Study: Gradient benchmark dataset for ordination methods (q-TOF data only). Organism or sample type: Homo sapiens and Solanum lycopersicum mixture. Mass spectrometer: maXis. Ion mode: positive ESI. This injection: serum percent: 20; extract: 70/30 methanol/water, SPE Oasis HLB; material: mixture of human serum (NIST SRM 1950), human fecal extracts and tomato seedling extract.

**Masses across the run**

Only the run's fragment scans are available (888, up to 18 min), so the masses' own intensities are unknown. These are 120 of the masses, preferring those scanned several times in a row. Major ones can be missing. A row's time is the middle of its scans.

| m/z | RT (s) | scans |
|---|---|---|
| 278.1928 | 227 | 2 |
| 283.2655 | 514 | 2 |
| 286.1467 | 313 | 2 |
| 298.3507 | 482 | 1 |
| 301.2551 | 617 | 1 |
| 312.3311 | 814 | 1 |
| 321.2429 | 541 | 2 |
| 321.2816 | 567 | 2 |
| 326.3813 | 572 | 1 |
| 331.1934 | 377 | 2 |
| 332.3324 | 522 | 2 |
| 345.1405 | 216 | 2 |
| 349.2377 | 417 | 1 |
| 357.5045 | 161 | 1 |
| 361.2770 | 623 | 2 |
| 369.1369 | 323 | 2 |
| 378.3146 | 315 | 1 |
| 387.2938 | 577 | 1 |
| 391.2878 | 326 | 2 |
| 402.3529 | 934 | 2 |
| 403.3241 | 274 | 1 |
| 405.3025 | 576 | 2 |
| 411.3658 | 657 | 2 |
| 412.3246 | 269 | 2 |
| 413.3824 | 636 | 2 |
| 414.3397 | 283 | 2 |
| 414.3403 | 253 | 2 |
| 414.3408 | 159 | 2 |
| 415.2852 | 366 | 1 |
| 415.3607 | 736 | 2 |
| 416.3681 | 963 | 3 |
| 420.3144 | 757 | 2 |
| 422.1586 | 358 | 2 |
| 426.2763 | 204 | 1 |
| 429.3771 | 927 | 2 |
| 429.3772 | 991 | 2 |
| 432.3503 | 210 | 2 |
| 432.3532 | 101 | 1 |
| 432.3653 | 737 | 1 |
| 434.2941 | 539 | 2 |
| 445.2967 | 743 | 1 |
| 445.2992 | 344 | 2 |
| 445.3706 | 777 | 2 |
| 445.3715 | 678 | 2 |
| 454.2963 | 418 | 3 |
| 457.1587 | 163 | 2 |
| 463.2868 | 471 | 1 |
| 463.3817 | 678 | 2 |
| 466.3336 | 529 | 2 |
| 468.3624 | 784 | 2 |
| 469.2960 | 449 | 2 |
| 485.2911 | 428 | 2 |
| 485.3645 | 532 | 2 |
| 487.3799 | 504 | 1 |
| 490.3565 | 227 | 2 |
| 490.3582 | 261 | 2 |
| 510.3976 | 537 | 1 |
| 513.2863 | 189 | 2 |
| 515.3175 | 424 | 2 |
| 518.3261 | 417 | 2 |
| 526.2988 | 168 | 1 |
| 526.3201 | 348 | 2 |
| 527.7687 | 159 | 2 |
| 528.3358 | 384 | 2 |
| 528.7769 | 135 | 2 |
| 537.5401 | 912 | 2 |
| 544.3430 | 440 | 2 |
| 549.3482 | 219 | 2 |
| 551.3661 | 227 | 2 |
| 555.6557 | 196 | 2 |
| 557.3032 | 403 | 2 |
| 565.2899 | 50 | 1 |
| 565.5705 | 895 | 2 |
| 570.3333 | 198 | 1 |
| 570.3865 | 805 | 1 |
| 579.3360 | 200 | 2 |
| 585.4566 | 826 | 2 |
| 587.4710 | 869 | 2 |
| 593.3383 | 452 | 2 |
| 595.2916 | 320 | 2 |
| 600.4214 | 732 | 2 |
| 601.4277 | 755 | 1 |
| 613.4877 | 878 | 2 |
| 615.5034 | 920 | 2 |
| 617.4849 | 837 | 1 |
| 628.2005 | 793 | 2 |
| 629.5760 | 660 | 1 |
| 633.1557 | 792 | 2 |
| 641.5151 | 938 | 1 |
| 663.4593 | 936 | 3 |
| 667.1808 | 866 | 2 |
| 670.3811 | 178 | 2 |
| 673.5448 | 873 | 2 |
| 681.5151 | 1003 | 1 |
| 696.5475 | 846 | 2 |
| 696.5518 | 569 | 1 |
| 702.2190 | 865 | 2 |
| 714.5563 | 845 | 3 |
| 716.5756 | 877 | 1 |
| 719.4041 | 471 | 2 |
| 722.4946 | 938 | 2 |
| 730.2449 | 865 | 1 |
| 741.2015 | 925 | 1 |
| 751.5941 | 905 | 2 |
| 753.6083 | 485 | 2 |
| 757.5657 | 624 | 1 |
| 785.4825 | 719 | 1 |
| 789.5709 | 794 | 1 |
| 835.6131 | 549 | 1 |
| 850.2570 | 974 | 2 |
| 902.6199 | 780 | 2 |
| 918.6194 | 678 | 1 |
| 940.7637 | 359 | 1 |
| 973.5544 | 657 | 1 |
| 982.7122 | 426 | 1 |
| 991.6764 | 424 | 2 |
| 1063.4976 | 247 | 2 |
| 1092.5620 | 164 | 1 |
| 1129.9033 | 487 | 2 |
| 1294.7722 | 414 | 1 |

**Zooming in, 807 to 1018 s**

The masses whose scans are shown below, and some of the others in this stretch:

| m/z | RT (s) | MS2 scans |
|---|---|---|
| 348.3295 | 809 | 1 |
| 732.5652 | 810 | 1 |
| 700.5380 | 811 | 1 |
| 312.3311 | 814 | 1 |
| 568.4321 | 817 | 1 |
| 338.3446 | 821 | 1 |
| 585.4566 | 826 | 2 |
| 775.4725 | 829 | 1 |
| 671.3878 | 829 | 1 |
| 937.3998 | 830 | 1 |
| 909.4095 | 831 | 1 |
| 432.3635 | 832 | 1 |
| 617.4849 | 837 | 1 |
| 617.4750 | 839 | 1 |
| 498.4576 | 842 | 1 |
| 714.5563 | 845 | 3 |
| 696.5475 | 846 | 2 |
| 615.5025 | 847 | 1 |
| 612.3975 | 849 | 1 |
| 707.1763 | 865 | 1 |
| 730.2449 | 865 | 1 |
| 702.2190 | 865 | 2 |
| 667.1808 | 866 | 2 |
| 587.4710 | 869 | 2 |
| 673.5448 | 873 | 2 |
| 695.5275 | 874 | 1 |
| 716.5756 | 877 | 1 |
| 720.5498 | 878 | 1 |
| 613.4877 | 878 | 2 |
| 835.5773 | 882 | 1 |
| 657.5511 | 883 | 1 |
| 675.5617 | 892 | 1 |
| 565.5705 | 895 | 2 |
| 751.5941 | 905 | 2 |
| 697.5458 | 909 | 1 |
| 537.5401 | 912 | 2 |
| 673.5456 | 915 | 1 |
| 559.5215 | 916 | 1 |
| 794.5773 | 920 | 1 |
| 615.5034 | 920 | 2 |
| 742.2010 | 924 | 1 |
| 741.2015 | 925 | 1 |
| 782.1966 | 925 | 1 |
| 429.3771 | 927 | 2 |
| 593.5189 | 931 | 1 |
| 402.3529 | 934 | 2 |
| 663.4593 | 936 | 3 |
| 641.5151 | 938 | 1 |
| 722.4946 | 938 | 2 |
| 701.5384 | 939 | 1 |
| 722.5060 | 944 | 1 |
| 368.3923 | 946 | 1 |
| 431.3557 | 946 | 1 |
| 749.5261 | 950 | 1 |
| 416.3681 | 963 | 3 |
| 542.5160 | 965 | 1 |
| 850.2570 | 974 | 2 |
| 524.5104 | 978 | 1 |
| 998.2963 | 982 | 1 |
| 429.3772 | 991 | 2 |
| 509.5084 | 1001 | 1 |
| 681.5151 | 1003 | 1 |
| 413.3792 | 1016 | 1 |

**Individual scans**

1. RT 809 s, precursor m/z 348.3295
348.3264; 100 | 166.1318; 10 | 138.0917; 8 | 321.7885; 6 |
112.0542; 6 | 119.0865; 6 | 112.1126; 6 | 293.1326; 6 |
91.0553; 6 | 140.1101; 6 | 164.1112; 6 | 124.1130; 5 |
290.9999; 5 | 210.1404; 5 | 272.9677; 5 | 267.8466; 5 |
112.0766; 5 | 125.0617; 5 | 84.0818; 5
Ion formula C23H42NO+; adduct and structure open. This scan alone may not settle the call.

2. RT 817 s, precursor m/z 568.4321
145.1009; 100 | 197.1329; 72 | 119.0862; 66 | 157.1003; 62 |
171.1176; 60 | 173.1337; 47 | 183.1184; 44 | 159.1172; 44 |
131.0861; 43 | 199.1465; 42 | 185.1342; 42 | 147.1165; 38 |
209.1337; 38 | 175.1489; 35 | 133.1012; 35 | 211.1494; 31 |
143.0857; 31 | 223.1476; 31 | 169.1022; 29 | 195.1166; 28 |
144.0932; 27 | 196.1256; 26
Low-mass fragments fit 159.1172 C12H15+, 147.1165 C11H15+, 145.1009 C11H13+, 133.1012 C10H13+, 131.0861 C10H11+.

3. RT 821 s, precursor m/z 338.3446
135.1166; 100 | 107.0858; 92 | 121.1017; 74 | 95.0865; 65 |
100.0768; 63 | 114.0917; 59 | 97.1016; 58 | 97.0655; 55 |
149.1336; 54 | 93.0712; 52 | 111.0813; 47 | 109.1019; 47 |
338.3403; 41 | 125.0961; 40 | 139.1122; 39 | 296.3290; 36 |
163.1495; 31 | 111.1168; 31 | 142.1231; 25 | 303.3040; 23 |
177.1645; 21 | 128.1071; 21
Losses from the precursor: H2O + NH3 to 303.3040. Assigned product ions: 135.1166 C10H15+, 121.1017 C9H13+, 107.0858 C8H11+. C22H44NO+; most likely C22H43NO as [M+H]+. No structure assigned. (p = 0.97)

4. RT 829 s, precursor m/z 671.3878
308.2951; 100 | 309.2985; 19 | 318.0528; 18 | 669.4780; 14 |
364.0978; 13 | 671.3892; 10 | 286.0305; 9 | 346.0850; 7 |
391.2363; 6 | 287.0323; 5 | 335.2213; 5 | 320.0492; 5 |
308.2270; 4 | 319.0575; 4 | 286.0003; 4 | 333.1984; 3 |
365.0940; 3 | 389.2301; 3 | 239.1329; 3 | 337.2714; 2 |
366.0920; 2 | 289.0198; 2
Ion formula probably C38H56ClN2O6+. (p = 0.74).
Candidates for C38H55ClN2O6 [M+H]+, with the chance of each:
- CCCCCCCCC=CCCCCCCCC(=O)NCCOCc1nc(C)c(C(=O)OC)c(-c2ccccc2Cl)c1C(=O)OCC (in silico): 0.20
- none of these: 0.80

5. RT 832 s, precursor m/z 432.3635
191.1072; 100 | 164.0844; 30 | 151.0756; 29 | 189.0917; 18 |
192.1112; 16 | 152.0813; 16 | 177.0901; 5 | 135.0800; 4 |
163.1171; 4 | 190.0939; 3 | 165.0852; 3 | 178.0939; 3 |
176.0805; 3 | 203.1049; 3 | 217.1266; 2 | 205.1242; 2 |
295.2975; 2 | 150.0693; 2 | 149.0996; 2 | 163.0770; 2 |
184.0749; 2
Low-mass fragments fit 152.0813 C7H10N3O+, 151.0756 C9H11O2+. Ranked ion formulas (unconfirmed): C24H51NO3P+ 0.09.

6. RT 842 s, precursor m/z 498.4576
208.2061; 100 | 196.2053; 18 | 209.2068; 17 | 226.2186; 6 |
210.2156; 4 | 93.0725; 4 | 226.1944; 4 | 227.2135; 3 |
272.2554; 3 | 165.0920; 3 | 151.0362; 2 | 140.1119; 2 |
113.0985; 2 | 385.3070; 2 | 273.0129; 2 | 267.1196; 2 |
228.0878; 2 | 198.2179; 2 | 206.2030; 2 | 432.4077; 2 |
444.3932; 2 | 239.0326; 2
Ranked ion formulas (unconfirmed): C30H60NO4+ 0.24.

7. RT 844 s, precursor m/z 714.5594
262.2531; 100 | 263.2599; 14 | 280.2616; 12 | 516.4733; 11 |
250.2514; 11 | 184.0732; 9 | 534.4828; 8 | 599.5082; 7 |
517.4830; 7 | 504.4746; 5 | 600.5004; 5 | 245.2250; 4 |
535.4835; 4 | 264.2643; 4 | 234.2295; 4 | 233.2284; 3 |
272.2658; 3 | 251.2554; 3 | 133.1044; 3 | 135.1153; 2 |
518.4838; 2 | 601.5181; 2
Tentatively the lipid HexCer 34:2;O3 (C40H75NO9, [M+H]+). This scan alone may not settle the call. (p = 0.90)

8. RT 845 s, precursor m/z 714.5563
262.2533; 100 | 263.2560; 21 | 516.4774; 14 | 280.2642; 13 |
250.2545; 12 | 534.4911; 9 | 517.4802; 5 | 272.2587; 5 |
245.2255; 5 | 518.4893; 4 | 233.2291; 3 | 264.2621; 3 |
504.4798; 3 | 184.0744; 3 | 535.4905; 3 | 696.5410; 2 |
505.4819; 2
Tentatively the lipid HexCer 34:2;O3 (C40H75NO9, [M+H]+). This scan alone may not settle the call. (p = 0.90)

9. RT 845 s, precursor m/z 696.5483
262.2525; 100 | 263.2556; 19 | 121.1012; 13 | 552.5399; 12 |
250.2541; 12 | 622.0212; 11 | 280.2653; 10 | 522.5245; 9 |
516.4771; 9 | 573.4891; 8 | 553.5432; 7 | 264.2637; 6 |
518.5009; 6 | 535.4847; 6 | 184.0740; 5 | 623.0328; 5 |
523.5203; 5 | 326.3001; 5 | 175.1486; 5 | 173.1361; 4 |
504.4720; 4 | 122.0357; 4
Comes out with scan 7, and the two masses fit one molecule, C40H75NO9, as [M+H]+ there and [M+H-H2O]+ here. So this ion is probably C40H74NO8+.

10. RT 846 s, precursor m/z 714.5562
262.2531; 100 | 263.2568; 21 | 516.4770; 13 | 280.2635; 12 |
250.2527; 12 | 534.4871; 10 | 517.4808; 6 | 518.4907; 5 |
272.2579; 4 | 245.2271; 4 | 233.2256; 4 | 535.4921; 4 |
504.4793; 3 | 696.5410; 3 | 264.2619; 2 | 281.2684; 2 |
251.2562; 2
C40H76NO9+; most likely C40H75NO9 as [M+H]+. No structure assigned. (p = 0.99) Class: Sphingolipids.

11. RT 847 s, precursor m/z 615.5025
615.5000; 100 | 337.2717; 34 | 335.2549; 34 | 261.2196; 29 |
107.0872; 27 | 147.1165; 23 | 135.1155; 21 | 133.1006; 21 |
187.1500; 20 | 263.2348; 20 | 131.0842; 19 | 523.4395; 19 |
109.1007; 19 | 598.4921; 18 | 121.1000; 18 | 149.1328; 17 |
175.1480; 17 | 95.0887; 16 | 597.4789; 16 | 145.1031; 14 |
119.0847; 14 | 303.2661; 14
Ion formula C39H67O5+; adduct and structure open. This scan alone may not settle the call.

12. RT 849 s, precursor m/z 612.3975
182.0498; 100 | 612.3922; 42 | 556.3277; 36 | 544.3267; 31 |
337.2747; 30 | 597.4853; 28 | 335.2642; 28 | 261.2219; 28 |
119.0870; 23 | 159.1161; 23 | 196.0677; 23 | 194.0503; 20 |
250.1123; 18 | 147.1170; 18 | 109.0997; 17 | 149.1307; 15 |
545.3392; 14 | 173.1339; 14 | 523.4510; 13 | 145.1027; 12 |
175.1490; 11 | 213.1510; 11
Low-mass fragments fit 147.1170 C11H15+.

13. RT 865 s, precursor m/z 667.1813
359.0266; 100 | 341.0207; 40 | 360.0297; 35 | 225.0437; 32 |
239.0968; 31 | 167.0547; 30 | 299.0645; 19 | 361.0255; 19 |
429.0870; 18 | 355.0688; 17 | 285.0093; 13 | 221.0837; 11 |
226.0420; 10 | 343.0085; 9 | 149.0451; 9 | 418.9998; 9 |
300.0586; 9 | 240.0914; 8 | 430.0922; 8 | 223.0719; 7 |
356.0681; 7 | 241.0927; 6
Likely siloxane background ion. (p = 0.95)

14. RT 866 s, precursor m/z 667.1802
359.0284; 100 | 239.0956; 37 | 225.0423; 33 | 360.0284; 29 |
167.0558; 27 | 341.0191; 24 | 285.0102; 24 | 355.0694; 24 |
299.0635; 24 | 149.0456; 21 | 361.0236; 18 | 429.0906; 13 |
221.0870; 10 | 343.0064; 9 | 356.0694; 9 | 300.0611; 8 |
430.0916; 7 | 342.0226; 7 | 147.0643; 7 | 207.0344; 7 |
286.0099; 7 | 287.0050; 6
Likely siloxane background ion. (p = 0.95)

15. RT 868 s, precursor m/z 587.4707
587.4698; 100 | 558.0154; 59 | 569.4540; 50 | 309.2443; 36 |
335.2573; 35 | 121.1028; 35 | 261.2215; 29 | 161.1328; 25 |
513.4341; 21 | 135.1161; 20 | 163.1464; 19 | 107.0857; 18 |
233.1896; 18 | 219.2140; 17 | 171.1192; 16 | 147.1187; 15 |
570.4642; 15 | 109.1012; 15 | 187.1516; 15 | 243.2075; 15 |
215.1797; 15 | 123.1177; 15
Losses from the precursor: H2O to 569.4540. Ion formula probably C37H63O5+.

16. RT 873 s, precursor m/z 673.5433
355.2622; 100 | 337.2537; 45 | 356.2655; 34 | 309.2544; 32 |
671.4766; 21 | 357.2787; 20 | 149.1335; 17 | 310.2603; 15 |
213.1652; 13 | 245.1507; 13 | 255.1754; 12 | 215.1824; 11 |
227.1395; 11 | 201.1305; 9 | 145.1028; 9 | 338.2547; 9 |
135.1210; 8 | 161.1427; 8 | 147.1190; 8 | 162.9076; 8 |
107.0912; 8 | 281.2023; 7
Ion formula probably C42H73O6+. This spectrum alone may not be enough to confirm it. (p = 0.61)

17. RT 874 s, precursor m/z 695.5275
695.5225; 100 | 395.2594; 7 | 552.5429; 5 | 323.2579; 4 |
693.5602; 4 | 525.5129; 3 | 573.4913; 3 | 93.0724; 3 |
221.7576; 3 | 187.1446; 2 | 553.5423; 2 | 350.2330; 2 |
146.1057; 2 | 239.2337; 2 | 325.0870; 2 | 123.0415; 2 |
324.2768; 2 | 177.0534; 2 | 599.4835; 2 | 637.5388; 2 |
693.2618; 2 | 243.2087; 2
Ion formula probably C42H72NaO6+. This scan alone may not settle the call.

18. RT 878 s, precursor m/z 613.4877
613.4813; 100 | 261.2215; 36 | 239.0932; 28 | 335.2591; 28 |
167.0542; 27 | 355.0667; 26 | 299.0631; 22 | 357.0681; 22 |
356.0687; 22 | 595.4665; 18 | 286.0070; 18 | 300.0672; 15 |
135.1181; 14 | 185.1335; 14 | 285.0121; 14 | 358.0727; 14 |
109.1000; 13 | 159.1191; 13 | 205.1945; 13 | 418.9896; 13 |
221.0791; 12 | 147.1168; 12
C39H65O5+; most likely C39H64O5 as [M+H]+. No structure assigned.

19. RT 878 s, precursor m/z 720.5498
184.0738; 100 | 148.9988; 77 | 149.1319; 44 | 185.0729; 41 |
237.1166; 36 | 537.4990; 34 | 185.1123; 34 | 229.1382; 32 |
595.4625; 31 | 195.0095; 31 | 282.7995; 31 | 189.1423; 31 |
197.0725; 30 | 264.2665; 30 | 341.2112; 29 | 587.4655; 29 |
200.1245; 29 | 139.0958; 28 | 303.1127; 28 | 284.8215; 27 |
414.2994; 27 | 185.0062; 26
Low-mass fragments fit 149.1319 C11H17+.

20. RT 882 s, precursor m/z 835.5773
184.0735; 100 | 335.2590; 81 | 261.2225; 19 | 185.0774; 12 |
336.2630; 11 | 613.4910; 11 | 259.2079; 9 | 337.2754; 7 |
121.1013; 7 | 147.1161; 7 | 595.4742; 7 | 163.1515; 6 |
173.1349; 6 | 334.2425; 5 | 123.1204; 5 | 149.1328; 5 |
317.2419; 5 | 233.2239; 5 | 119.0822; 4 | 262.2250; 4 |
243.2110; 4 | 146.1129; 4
Low-mass fragments fit 149.1328 C11H17+, 121.1013 C9H13+.

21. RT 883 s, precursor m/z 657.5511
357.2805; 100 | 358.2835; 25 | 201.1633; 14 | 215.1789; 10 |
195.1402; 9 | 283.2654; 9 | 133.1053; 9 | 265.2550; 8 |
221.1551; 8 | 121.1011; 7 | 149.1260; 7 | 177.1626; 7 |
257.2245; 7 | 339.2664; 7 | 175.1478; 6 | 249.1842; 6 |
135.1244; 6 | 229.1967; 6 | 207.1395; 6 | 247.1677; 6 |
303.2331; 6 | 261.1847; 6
Ion formula C42H73O5+; adduct and structure open. This scan alone may not settle the call.

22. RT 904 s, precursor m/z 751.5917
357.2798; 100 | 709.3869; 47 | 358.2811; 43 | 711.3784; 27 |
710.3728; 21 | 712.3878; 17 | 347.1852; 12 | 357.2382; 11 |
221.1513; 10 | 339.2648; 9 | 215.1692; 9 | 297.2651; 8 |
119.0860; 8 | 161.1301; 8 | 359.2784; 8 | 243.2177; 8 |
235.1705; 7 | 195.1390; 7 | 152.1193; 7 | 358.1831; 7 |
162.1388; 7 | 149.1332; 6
Ion formula probably C48H79O6+. This scan alone may not settle the call. Much of the strong signal is not assigned to this ion.

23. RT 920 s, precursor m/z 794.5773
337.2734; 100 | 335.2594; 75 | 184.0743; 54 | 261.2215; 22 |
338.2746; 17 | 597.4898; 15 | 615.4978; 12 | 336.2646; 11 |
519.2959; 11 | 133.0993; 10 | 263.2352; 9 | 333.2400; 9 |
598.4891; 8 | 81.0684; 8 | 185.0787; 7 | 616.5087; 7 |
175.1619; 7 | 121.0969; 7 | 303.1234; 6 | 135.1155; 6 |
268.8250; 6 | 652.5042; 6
Assigned product ions: 337.2734 C21H37O3+, 335.2594 C21H35O3+, 184.0743 C5H15NO4P+. Ion formula probably C45H81NO8P+. (p = 0.73)

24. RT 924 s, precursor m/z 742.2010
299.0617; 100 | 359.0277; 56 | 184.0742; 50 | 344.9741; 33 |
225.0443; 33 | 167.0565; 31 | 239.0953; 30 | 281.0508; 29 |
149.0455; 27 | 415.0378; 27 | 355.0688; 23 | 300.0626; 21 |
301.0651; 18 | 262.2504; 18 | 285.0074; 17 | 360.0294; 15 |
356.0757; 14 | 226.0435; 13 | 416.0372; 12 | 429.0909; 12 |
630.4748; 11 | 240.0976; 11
Low-mass fragments fit 167.0565 C6H7N4O2+, 149.0455 C6H5N4O+.

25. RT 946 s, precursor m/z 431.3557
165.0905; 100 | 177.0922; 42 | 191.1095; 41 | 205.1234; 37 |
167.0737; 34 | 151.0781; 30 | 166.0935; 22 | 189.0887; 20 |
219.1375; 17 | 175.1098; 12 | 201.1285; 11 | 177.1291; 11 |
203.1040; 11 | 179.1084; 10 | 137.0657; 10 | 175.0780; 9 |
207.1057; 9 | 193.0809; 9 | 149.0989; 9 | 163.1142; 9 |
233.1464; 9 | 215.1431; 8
Ion formula probably C28H47O3+. This scan alone may not settle the call.

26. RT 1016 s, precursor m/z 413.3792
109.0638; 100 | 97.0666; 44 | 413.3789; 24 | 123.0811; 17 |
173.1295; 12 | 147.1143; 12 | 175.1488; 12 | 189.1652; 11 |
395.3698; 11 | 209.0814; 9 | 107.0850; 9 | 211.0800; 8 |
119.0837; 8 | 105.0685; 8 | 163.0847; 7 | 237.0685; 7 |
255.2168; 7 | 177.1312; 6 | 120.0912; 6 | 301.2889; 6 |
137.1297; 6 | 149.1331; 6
Low-mass fragments fit 149.1331 C11H17+, 123.0811 C8H11O+, 107.0850 C8H11+.

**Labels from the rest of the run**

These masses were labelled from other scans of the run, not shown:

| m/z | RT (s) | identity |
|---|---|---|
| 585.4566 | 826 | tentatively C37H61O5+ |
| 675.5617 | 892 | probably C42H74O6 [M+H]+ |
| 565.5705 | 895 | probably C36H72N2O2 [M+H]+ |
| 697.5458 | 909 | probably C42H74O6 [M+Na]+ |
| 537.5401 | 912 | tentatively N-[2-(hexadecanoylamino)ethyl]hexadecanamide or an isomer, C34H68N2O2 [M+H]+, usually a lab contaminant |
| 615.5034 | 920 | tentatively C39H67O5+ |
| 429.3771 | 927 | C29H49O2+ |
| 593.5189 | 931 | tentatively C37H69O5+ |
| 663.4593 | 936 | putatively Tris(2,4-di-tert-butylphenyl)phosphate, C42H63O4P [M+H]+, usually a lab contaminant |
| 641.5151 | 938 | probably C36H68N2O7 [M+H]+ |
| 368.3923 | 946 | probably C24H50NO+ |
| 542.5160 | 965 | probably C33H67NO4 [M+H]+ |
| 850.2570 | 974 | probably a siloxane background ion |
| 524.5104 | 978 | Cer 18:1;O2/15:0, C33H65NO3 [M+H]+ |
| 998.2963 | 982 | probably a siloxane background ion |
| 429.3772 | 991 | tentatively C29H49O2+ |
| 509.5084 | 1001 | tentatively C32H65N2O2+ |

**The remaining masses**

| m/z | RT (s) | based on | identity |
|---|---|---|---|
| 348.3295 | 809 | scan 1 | probably C23H42NO+ |
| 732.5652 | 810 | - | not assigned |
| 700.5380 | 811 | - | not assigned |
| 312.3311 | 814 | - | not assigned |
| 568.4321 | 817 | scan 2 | not assigned |
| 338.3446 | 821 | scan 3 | probably C22H43NO [M+H]+ |
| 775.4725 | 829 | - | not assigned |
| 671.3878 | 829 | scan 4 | tentatively C38H56ClN2O6+ |
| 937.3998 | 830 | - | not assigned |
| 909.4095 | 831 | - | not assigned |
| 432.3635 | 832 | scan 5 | not assigned |
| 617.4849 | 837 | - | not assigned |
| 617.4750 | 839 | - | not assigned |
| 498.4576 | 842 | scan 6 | not assigned |
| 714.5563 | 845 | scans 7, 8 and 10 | tentatively HexCer 34:2;O3, C40H75NO9 [M+H]+ |
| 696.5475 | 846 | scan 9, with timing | probably [M+H-H2O]+ of the molecule that gives 714.5563 (tentatively HexCer 34:2;O3) |
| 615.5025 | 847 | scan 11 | probably C39H67O5+ |
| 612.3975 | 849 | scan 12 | not assigned |
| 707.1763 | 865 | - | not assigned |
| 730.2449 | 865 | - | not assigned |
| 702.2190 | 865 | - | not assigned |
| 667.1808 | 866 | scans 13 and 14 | probably a siloxane background ion |
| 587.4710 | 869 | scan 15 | tentatively C37H63O5+ |
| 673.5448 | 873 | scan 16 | tentatively C42H73O6+ |
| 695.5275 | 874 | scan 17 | tentatively C42H72NaO6+ |
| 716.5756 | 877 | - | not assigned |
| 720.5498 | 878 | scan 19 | not assigned |
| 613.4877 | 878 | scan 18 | probably C39H64O5 [M+H]+ |
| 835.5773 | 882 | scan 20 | not assigned |
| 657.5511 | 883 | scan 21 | probably C42H73O5+ |
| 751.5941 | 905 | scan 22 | tentatively C48H79O6+ (the spectrum may be mixed) |
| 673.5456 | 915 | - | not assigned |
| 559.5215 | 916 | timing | probably [M+Na]+ of the molecule that gives 537.5401 (tentatively N-[2-(hexadecanoylamino)ethyl]hexadecanamide or an isomer), usually a lab contaminant |
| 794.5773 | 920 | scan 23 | tentatively C45H81NO8P+ |
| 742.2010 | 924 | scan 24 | not assigned |
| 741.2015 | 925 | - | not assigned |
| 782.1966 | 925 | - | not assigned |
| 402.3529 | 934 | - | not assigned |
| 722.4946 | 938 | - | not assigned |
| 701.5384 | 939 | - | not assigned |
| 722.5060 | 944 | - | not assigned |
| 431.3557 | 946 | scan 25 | tentatively C28H47O3+ |
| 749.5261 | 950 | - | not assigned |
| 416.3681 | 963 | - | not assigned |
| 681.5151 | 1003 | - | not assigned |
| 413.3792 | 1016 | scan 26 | not assigned |

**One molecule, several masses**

- At 845 s, 2 masses probably come from one molecule, tentatively HexCer 34:2;O3 (C40H75NO9): 714.5563 [M+H]+ and 696.5475 [M+H-H2O]+.
- At 912 s, 2 masses probably come from one molecule, tentatively N-[2-(hexadecanoylamino)ethyl]hexadecanamide or an isomer (C34H68N2O2), usually a lab contaminant: 537.5401 [M+H]+ and 559.5215 [M+Na]+.